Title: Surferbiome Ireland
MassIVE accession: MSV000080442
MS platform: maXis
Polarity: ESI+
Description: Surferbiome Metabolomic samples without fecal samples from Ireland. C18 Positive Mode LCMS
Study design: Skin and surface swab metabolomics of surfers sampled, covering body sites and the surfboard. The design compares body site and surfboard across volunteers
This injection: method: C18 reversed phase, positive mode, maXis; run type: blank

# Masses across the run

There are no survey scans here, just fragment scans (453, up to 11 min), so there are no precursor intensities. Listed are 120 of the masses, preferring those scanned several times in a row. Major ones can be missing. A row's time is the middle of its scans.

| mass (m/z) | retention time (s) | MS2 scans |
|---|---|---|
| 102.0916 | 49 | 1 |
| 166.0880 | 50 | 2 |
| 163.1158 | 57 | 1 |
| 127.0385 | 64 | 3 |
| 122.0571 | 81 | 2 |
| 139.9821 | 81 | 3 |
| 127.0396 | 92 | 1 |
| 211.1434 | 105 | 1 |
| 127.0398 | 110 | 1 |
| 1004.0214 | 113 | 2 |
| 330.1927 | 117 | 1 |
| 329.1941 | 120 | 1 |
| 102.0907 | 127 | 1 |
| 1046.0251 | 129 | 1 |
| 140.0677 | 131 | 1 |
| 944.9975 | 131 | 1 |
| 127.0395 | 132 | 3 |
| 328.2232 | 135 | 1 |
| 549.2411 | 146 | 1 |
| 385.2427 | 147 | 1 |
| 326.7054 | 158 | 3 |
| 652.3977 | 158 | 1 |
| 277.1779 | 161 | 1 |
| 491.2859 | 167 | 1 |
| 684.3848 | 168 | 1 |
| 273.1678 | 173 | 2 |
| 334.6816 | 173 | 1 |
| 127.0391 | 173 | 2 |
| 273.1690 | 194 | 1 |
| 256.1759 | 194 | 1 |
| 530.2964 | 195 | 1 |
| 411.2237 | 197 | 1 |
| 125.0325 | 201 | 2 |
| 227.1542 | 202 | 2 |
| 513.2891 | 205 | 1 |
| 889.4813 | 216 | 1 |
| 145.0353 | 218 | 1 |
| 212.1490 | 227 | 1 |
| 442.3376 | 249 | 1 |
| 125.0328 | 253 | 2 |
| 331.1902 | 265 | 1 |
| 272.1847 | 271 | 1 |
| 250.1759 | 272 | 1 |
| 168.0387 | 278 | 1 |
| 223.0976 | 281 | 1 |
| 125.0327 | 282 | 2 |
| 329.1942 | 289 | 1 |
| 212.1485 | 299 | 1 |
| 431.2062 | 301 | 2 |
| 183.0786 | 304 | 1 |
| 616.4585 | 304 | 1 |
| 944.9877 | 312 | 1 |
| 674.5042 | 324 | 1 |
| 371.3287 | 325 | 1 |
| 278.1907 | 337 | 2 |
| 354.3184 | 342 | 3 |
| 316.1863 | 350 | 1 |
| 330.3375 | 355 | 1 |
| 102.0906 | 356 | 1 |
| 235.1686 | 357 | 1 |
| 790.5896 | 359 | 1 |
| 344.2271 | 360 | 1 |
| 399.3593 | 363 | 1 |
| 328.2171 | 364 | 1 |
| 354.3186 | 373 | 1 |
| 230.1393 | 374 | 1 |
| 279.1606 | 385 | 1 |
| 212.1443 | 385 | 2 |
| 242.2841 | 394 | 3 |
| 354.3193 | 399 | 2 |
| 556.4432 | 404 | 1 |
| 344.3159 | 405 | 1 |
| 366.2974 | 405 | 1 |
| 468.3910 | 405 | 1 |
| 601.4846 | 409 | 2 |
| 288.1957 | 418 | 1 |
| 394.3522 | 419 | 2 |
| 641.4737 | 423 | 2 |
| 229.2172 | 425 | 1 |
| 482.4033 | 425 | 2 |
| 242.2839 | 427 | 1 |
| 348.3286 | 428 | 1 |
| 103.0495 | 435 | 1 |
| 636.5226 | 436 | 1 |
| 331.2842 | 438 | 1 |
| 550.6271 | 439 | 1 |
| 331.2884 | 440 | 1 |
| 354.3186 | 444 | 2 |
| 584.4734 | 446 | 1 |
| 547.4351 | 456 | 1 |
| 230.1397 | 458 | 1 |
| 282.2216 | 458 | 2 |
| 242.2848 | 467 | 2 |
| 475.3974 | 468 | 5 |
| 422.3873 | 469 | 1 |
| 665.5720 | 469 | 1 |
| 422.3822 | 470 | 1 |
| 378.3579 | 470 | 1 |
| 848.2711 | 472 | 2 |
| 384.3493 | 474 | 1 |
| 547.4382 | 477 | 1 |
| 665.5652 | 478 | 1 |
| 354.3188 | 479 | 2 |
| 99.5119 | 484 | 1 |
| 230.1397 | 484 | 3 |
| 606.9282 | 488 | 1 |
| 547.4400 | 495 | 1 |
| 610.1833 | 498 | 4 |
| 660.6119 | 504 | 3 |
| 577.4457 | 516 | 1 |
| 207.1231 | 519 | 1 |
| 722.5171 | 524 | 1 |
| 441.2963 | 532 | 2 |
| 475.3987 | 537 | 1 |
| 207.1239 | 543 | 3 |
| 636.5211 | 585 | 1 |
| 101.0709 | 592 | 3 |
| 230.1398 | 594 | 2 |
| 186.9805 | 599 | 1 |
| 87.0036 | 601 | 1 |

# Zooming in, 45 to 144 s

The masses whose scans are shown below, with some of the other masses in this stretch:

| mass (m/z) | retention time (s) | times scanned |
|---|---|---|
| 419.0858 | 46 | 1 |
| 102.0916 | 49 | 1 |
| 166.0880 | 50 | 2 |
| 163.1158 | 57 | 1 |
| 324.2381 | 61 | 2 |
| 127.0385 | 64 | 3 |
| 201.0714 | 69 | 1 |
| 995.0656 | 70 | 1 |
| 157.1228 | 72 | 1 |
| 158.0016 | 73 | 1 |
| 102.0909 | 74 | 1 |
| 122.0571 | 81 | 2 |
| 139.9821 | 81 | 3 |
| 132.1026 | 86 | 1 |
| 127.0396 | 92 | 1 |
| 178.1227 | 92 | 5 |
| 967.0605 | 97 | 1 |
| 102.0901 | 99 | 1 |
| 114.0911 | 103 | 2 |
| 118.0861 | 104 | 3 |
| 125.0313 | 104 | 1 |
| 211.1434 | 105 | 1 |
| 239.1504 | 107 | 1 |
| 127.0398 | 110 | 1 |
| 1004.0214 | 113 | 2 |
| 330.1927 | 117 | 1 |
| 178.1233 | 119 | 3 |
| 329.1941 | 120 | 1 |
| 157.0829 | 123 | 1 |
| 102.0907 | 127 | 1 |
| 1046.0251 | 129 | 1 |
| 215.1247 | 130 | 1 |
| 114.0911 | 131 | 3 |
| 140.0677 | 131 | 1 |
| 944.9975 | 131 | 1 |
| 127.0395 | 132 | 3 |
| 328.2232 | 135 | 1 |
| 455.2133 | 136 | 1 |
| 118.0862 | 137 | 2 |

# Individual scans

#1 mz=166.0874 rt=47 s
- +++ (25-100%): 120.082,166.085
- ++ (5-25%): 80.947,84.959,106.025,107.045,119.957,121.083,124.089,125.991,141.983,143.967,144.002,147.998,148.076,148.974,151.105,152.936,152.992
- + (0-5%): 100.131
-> Tentative composition C9H12NO2+. A better scan would help confirm this.

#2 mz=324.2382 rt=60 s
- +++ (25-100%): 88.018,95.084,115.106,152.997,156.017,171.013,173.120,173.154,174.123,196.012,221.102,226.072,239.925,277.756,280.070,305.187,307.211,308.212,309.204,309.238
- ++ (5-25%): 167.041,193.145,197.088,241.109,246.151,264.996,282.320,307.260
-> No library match. No formula scored well. Neutral losses: NH3 to 307.211. By mass alone: 174.123 C7H16N3O2+.

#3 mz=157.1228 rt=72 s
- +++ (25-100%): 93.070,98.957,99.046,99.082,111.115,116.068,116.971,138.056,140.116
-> C9H17O2+; most likely C9H16O2 as [M+H]+. No structure assigned.

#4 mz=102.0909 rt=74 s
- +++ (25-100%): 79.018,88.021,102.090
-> Ion formula C5H12NO+; adduct and structure open. A better scan would help confirm this. Some main peaks are unassigned, so the spectrum may be mixed.

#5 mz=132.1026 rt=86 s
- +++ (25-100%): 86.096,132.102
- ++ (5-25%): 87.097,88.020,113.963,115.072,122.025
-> Ion formula C6H14NO2+; adduct and structure open. A better scan would help confirm this.

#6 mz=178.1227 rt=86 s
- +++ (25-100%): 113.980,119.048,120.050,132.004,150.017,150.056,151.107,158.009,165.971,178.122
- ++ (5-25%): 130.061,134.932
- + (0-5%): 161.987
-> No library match. No formula scored well. Neutral losses: C3H9N to 119.048.

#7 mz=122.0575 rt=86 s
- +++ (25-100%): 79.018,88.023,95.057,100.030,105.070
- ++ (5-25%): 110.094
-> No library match. No formula scored well.

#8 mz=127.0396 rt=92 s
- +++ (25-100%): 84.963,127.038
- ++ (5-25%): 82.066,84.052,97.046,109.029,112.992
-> Tentative composition C6H7O3+. A better scan would help confirm this.

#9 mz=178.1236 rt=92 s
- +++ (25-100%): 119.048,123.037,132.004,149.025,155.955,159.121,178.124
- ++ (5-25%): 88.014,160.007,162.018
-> Tentative composition C11H16NO+. This spectrum alone may not be enough to confirm it. Some main peaks are unassigned, so the spectrum may be mixed.

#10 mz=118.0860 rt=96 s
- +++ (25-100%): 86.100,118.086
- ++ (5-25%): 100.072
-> Ion formula C5H12NO2+; adduct and structure open. A better scan would help confirm this.

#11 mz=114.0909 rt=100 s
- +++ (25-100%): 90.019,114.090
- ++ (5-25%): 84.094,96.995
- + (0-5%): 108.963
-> Tentative composition C6H12NO+. A better scan would help confirm this.

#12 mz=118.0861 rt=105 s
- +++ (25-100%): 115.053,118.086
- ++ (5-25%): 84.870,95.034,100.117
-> Tentative composition C5H12NO2+. A better scan would help confirm this.

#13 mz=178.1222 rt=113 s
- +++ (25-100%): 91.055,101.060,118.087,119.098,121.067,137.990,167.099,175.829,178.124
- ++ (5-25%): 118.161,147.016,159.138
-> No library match. No formula scored well.

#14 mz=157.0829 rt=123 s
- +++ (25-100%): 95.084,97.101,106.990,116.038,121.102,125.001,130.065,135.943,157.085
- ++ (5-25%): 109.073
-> Tentative composition C6H14NaO3+. This spectrum alone may not be enough to confirm it. Some main peaks are unassigned, so the spectrum may be mixed.

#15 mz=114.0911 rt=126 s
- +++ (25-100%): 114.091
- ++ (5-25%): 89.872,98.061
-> Ion formula C6H12NO+; adduct and structure open. A better scan would help confirm this.

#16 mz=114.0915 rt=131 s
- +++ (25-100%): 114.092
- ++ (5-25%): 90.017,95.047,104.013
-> Ion formula C6H12NO+; adduct and structure open.

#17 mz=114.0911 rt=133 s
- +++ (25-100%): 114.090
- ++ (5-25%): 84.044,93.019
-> Ion formula C6H12NO+; adduct and structure open. A better scan would help confirm this.

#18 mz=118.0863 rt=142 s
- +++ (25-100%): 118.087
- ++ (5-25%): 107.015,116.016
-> Tentative composition C5H12NO2+. A better scan would help confirm this.

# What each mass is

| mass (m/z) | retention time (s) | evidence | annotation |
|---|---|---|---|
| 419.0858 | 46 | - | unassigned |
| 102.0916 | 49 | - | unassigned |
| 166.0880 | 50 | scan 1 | tentatively C9H12NO2+ |
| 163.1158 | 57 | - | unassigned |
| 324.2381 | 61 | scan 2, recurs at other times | unassigned (perhaps background, or a peak's tail) |
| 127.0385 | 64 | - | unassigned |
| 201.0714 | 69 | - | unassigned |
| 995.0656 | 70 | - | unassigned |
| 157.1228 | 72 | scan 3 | probably C9H16O2 [M+H]+ |
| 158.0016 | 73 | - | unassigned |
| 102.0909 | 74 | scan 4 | probably C5H12NO+ (the spectrum may be mixed) |
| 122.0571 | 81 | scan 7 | unassigned |
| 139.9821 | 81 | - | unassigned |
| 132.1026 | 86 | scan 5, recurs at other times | probably C6H14NO2+ (perhaps background, or a peak's tail) |
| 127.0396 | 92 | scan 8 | tentatively C6H7O3+ |
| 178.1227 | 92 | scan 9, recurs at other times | tentatively C11H16NO+ (the spectrum may be mixed) (perhaps background, or a peak's tail) |
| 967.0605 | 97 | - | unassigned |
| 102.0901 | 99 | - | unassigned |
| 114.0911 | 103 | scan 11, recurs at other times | tentatively C6H12NO+ (perhaps background, or a peak's tail) |
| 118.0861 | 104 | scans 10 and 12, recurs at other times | probably C5H12NO2+ (perhaps background, or a peak's tail) |
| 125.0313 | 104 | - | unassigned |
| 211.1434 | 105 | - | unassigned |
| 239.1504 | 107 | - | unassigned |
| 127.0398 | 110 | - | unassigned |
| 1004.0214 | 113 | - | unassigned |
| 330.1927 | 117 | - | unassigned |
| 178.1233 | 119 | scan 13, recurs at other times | unassigned (perhaps background, or a peak's tail) |
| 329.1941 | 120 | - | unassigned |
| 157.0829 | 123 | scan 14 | tentatively C6H14NaO3+ (the spectrum may be mixed) |
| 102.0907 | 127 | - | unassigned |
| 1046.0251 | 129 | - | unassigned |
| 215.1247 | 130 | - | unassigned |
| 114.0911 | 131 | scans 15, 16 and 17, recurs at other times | probably C6H12NO+ (perhaps background, or a peak's tail) |
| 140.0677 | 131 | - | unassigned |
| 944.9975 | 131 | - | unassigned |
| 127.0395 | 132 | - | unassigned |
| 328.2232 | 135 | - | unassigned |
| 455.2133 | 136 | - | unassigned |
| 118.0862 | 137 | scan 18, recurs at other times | tentatively C5H12NO2+ (perhaps background, or a peak's tail) |